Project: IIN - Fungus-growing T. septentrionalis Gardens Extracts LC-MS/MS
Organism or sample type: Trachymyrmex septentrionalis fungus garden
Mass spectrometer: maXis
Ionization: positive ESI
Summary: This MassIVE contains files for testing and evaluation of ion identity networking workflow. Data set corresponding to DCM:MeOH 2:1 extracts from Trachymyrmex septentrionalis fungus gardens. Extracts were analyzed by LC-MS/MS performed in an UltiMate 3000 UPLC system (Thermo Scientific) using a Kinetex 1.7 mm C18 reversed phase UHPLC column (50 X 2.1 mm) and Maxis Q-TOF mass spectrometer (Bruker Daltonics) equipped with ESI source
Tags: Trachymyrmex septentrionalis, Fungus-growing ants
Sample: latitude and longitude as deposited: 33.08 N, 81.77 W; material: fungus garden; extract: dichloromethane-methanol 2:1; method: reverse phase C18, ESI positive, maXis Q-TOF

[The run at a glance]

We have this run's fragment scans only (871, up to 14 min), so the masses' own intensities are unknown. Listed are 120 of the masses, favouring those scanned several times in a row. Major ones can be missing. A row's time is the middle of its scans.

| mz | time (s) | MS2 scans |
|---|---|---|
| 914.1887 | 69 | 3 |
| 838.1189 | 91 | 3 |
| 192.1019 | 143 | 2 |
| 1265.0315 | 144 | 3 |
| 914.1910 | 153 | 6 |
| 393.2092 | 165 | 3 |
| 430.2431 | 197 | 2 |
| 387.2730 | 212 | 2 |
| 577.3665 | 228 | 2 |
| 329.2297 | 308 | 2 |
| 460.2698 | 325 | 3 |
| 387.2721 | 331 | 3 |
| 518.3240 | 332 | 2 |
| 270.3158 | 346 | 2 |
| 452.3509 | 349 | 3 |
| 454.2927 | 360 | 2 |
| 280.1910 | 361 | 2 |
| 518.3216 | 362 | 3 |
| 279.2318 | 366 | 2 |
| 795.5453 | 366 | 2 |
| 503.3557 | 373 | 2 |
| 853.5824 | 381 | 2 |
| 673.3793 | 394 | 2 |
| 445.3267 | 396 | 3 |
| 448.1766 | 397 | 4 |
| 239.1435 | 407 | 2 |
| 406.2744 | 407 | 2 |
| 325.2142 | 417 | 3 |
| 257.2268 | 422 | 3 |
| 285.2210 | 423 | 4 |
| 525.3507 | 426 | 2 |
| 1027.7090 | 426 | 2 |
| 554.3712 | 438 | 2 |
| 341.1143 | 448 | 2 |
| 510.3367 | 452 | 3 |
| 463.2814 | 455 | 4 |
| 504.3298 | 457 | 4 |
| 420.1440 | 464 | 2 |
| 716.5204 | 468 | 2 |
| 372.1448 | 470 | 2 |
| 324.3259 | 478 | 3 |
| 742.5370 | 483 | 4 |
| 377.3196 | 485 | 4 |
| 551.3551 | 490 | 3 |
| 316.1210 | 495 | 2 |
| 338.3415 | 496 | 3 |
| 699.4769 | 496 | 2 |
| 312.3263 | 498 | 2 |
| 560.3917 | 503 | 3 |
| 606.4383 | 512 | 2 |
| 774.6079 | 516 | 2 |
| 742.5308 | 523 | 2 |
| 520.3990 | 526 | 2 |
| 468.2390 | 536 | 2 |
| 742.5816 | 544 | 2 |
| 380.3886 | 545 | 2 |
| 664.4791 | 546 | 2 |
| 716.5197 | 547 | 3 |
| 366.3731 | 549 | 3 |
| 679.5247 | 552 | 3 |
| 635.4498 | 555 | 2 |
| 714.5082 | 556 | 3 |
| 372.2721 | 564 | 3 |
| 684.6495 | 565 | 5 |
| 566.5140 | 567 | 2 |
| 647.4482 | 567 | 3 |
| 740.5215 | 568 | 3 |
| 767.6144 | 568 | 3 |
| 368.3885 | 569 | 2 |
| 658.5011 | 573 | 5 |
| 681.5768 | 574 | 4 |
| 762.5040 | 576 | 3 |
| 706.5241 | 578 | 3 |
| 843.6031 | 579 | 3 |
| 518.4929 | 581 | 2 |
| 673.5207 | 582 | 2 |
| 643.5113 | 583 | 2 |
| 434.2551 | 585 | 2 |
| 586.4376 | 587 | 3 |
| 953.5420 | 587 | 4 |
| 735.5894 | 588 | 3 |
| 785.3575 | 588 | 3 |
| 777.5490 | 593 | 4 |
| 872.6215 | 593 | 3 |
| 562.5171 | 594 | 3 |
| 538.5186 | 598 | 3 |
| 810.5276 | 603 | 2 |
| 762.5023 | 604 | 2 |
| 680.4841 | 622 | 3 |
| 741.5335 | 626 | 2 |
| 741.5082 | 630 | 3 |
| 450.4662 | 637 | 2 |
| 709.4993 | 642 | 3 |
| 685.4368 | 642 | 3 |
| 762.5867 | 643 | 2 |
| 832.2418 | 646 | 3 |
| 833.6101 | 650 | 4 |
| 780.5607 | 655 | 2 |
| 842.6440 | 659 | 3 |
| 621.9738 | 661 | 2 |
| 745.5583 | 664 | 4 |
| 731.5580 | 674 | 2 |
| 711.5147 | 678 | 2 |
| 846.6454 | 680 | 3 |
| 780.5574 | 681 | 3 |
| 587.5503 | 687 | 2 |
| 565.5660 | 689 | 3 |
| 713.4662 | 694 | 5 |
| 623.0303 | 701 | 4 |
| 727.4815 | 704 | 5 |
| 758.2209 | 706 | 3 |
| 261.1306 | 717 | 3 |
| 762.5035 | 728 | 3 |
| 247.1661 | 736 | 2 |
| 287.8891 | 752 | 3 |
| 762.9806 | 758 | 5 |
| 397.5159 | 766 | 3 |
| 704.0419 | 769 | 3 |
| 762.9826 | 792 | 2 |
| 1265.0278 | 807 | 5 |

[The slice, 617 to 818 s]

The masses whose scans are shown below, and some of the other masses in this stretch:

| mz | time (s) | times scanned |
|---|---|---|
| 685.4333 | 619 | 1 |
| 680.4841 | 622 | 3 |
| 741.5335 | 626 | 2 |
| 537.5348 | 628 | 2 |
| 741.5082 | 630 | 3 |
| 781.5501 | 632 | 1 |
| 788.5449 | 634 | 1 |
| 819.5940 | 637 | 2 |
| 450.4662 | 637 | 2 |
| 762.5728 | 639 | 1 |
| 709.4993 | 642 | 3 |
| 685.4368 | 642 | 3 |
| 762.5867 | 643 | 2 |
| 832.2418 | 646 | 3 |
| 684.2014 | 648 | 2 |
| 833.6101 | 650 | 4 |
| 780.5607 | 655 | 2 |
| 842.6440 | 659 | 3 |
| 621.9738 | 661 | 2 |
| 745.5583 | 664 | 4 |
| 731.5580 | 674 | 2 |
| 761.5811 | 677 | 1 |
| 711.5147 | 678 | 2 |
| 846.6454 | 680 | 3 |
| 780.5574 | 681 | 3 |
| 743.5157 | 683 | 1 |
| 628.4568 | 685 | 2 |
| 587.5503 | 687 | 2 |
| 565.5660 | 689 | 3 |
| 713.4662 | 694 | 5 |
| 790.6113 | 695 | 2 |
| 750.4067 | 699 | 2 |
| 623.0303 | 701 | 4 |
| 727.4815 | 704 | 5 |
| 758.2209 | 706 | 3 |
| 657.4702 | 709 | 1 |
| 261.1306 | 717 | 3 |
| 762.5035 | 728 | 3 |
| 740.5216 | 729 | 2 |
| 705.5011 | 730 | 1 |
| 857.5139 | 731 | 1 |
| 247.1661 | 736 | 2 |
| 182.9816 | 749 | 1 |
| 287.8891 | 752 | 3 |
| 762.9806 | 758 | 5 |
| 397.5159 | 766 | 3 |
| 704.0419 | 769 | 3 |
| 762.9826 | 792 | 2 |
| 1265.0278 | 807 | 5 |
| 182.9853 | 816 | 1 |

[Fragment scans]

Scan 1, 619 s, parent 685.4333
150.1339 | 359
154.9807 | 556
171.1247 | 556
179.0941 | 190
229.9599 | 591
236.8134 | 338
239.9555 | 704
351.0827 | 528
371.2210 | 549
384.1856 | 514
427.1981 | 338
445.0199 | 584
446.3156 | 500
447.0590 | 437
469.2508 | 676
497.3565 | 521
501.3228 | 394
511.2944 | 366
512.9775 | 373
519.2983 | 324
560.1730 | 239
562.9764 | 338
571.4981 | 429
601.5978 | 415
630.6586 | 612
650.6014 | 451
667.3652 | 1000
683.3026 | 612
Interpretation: Ion formula C42H63NaO4P+; adduct and structure open. This ion alone may not settle the call.

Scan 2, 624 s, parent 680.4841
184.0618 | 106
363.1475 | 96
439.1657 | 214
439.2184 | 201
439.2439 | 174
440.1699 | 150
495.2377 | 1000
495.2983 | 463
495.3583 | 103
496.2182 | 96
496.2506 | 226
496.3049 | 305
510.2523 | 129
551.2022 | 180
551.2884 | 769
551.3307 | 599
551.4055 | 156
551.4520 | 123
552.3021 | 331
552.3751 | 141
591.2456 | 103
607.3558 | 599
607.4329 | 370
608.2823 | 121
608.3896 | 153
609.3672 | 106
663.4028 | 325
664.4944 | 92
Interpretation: Tentative composition C42H67NO4P+. This scan alone may not settle the call. Some main peaks are unassigned, so the spectrum may be mixed.

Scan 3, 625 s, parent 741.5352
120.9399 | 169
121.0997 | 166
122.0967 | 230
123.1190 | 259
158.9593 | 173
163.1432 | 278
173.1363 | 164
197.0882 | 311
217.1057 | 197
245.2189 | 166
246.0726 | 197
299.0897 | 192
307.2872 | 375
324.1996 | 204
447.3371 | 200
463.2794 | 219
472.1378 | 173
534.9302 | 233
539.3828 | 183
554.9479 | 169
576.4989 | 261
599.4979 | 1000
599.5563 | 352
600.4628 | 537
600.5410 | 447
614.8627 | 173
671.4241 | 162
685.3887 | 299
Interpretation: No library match. No formula scored well. Small ions: 163.1432 C7H19N2O2+, 122.0967 C8H12N+.

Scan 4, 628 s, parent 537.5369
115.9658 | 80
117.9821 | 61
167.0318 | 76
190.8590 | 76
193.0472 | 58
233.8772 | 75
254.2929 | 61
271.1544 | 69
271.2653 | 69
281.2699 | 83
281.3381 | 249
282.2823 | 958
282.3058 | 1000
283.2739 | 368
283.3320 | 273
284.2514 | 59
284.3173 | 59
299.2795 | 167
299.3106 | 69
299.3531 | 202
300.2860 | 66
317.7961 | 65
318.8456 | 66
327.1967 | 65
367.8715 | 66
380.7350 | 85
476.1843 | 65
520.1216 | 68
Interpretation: Ion formula C34H69N2O2+; adduct and structure open. This scan alone may not settle the call.

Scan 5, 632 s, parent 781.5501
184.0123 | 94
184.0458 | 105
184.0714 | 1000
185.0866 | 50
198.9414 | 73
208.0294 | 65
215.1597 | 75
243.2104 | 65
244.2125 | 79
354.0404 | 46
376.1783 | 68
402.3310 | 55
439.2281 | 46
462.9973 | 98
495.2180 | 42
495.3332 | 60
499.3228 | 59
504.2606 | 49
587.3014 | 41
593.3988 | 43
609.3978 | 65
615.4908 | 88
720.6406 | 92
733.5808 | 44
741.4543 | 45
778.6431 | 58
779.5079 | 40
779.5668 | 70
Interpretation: Tentative composition C44H79NO8P+. What was isolated is the M+1 isotope of that ion. (p = 0.56)

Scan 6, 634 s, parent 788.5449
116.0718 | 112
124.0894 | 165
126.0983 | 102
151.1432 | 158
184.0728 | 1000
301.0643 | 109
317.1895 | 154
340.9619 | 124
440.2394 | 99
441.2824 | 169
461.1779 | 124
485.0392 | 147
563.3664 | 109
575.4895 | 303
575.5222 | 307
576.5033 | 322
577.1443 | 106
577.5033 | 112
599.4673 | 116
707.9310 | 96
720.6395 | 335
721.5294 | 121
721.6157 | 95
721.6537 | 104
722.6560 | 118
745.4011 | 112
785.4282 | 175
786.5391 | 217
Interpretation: C42H79NO10P+; most likely C42H78NO10P as [M+H]+. No structure assigned. This scan alone may not settle the call. (p = 0.73).
Peak formulas, by exact mass: 116.0718 C5H10NO2+; 184.0728 C5H15NO4P+; 440.2394 C19H39NO8P+; 441.2824 C24H41O7+; 575.4895 C33H67O7+; 577.5033 C33H69O7+

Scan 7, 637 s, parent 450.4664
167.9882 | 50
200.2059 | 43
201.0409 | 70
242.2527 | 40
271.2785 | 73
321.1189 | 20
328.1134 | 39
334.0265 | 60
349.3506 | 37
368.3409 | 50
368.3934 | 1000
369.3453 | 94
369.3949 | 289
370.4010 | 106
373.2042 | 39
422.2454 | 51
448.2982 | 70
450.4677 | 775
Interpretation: Tentative composition C30H60NO+. This scan alone may not settle the call.

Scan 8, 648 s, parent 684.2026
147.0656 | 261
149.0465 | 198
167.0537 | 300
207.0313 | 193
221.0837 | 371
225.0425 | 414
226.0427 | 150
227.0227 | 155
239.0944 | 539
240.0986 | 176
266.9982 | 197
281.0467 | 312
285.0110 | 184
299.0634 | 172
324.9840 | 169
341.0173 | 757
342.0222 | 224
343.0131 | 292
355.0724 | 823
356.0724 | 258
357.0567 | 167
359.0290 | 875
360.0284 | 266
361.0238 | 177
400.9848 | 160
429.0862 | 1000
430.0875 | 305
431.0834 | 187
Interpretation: Reads as siloxane background ion. This scan alone may not settle the call. (p = 0.93)

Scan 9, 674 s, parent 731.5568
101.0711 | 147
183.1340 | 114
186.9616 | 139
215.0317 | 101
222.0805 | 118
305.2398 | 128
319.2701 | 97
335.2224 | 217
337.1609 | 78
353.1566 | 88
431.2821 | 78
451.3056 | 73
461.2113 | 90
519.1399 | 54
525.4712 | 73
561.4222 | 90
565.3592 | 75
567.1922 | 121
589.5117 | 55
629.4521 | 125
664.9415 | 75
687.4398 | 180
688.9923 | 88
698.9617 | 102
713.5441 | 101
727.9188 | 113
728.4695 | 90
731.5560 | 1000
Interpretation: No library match. No formula scored well. Mass differences fit H2O to 713.5441. Small ions: 101.0711 C4H9N2O+.

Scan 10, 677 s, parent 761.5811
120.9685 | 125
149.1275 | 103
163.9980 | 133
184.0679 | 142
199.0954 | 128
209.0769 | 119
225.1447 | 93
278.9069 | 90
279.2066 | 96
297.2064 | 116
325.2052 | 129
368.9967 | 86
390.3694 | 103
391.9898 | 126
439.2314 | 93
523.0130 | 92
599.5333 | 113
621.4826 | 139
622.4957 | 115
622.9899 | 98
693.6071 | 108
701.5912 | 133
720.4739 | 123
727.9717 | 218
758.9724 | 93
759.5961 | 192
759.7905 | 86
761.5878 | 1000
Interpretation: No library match. No formula scored well. Mass differences fit C6H10O5 to 599.5333. Small ions: 149.1275 C6H17N2O2+.

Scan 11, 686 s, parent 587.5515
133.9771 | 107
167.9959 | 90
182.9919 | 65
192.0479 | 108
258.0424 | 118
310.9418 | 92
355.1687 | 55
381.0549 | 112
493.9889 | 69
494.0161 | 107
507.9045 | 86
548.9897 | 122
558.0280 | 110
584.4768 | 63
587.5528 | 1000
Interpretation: Tentative composition C36H72N2NaO2+. This ion alone may not settle the call.

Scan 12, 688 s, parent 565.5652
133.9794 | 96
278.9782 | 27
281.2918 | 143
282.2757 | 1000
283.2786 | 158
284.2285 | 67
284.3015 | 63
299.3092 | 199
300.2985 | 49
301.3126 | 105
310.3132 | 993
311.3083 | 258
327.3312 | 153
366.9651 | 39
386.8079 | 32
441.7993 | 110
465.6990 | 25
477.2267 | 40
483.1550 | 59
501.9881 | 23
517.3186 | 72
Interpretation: Ion formula C36H73N2O2+; adduct and structure open. This scan alone may not settle the call. Some main peaks are unassigned, so the spectrum may be mixed.

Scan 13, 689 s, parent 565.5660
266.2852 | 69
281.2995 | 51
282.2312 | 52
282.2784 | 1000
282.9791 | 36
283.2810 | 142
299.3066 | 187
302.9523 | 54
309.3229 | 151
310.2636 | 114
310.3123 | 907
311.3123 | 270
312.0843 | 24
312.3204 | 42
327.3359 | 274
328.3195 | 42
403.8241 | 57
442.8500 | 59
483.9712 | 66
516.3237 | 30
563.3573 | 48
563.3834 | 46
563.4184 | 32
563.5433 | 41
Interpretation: [M+H]+ of C36H72N2O2; probably N-[2-(hexadecanoylamino)ethyl]octadecanamide, CCCCCCCCCCCCCCCCCC(=O)NCCNC(=O)CCCCCCCCCCCCCCC or a near isomer. (p = 0.72).
Peak formulas, by exact mass: 266.2852 C18H36N+; 282.2784 C18H36NO+; 299.3066 C18H39N2O+; 310.3123 C20H40NO+; 327.3359 C20H43N2O+; 328.3195 C20H42NO2+

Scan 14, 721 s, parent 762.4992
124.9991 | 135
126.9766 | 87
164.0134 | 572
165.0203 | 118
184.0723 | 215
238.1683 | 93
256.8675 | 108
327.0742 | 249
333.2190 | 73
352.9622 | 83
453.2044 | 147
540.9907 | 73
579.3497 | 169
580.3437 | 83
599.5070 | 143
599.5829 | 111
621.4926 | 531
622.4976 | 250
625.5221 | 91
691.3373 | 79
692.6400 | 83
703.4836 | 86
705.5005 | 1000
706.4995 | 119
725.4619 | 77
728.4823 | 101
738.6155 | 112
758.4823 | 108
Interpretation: A weak lead: PE 36:4, C41H74NO8P, [M+Na]+. This scan alone may not settle the call. (p = 0.53).
Peak formulas, by exact mass: 580.3437 C31H51NO7P+; 599.5070 C39H67O4+

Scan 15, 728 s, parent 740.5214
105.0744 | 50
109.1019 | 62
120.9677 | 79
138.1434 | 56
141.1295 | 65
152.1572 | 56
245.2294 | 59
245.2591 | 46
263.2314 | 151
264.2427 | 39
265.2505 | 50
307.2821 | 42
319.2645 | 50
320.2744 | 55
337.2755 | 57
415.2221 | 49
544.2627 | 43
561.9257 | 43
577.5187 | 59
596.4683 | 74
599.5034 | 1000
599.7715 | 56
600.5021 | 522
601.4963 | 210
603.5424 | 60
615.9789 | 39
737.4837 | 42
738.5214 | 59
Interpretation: Elutes with scan 14, and the two masses fit one molecule, C41H74NO8P, as [M+Na]+ there and [M+H]+ here. Fragments are those of a phosphatidylethanolamine. Mass fits PE 36:4, C41H74NO8P, as [M+H]+.
Peak formulas, by exact mass: 109.1019 C8H13+; 120.9677 C2H2O4P+; 265.2505 C18H33O+; 319.2645 C21H35O2+; 337.2755 C21H37O3+; 415.2221 C21H36O6P+; 577.5187 C37H69O4+; 599.5034 C39H67O4+; 601.4963 C35H70O5P+

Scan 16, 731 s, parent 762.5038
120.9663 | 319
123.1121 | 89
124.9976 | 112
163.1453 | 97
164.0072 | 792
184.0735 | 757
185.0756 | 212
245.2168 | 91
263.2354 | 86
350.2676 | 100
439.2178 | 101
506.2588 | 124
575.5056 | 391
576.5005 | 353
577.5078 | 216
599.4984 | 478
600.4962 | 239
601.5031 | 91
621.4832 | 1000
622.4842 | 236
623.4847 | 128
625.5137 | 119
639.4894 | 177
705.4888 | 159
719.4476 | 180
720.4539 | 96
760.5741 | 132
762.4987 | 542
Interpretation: Appears at about the same time as scan 15, and together they fit one molecule, C41H74NO8P, as [M+H]+ there and [M+Na]+ here. The ion is then C41H74NNaO8P+.
Peak formulas, by exact mass: 164.0072 C2H8NNaO4P+; 621.4832 C39H66NaO4+; 625.5137 C39H70NaO4+; 639.4894 C39H69NaO3P+; 705.4888 C41H70O7P+; 720.4539 C38H68NNaO8P+; 762.4987 C41H74NNaO8P+ precursor

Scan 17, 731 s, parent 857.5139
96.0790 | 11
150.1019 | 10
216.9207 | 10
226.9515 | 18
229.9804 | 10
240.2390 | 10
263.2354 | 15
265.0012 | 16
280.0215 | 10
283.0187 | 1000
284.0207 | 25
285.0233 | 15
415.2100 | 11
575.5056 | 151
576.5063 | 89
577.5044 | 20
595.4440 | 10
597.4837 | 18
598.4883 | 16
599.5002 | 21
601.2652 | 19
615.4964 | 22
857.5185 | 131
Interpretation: C43H79NaO13P+; most likely C43H79O13P as [M+Na]+. No structure assigned. (p = 0.98). Class: Glycerophospholipids.
Peak formulas, by exact mass: 575.5056 C37H67O4+; 857.5185 C43H79NaO13P+ precursor

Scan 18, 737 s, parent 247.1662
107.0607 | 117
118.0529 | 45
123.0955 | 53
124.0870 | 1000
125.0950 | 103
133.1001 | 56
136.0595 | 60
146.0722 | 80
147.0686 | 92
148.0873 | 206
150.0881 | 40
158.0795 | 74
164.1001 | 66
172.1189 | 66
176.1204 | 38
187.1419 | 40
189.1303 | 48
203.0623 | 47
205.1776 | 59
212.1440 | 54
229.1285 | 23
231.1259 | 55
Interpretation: Ion formula C12H19N6+; adduct and structure open. This scan alone may not settle the call. (p = 0.96).
Peak formulas, by exact mass: 107.0607 C6H7N2+; 124.0870 C6H10N3+; 146.0722 C8H8N3+; 148.0873 C8H10N3+

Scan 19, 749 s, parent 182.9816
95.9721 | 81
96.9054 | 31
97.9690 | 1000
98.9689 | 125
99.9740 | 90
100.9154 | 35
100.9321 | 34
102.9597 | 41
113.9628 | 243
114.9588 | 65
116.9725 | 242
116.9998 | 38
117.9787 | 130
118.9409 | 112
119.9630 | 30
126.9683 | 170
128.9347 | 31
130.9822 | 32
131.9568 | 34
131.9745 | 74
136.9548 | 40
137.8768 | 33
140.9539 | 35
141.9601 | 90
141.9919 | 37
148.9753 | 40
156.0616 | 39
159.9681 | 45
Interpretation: Reads as inorganic or metal-containing ion. (p = 0.80)

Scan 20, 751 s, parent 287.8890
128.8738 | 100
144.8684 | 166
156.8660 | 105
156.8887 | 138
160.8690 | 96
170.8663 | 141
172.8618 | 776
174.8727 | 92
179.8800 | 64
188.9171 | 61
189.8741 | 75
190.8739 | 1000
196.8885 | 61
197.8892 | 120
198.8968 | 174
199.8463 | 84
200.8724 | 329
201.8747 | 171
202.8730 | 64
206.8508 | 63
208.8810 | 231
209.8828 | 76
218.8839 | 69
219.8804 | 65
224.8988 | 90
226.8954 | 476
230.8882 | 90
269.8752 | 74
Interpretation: Tentative composition C4H5Cl2KNO5S+. This scan alone may not settle the call.

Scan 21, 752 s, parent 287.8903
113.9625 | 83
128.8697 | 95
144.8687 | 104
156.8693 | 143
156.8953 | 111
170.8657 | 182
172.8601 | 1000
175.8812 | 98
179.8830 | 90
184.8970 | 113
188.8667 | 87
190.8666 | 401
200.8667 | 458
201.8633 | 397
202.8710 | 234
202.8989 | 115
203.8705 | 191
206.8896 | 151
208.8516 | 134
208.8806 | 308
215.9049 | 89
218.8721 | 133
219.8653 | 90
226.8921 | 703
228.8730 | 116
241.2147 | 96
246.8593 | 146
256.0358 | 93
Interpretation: Tentative composition C4H5Cl2KNO5S+. This scan alone may not settle the call. Some main peaks are unassigned, so the spectrum may be mixed.

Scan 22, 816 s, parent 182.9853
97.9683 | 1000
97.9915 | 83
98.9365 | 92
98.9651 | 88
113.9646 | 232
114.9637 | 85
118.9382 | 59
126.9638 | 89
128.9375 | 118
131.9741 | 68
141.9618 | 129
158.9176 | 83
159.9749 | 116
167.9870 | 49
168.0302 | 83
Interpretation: Reads as inorganic or metal-containing ion. (p = 0.80)

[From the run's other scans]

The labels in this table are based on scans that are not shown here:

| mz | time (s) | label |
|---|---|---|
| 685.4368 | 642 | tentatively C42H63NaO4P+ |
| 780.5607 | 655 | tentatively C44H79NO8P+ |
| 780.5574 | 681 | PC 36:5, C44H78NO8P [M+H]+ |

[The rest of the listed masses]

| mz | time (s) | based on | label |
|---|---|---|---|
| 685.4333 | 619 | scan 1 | probably C42H63NaO4P+ |
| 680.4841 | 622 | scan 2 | tentatively C42H67NO4P+ (the spectrum may be mixed) |
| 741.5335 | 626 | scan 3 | unlabelled |
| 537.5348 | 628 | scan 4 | probably C34H69N2O2+ |
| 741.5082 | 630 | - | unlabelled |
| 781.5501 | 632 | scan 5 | perhaps an isotope peak of C44H79NO8P+ |
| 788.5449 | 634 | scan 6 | probably C42H78NO10P [M+H]+ |
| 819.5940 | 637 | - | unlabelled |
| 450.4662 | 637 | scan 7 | tentatively C30H60NO+ |
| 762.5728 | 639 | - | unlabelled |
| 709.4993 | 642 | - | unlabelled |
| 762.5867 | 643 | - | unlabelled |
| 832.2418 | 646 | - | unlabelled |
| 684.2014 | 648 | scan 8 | probably a siloxane background ion |
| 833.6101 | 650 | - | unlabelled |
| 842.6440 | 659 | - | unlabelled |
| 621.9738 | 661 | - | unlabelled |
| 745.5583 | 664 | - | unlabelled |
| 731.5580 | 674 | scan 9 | unlabelled |
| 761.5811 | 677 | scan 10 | unlabelled |
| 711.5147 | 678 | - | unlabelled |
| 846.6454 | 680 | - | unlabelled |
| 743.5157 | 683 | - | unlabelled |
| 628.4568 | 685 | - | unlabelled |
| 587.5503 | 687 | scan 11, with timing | probably [M+Na]+ of the molecule that gives 565.5660 (likely N-[2-(hexadecanoylamino)ethyl]octadecanamide or an isomer), usually a lab contaminant |
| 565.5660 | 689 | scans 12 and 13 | likely N-[2-(hexadecanoylamino)ethyl]octadecanamide or an isomer, C36H72N2O2 [M+H]+, usually a lab contaminant |
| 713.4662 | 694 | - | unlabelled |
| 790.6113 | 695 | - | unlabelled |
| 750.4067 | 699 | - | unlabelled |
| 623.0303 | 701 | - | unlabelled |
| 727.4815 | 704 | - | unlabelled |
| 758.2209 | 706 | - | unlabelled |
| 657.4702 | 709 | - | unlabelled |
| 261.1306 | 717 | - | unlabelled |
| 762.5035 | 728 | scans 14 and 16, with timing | probably [M+Na]+ of the molecule that gives 740.5216 (PE 36:4) |
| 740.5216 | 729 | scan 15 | PE 36:4, C41H74NO8P [M+H]+ |
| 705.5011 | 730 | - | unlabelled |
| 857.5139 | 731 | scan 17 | probably C43H79O13P [M+Na]+ |
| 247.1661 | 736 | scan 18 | probably C12H19N6+ |
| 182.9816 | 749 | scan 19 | probably an inorganic or metal-containing ion |
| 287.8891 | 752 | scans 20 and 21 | tentatively C4H5Cl2KNO5S+ |
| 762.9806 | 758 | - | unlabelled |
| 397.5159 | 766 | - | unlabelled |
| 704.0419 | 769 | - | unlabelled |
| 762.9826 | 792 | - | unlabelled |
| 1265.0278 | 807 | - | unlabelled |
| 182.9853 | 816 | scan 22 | probably an inorganic or metal-containing ion |

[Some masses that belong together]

- At 689 s, 2 masses probably come from one molecule, likely N-[2-(hexadecanoylamino)ethyl]octadecanamide or an isomer (C36H72N2O2), usually a lab contaminant: 565.5660 [M+H]+ and 587.5503 [M+Na]+.
- At 729 s, 2 masses probably come from one molecule, PE 36:4 (C41H74NO8P): 740.5216 [M+H]+ and 762.5035 [M+Na]+.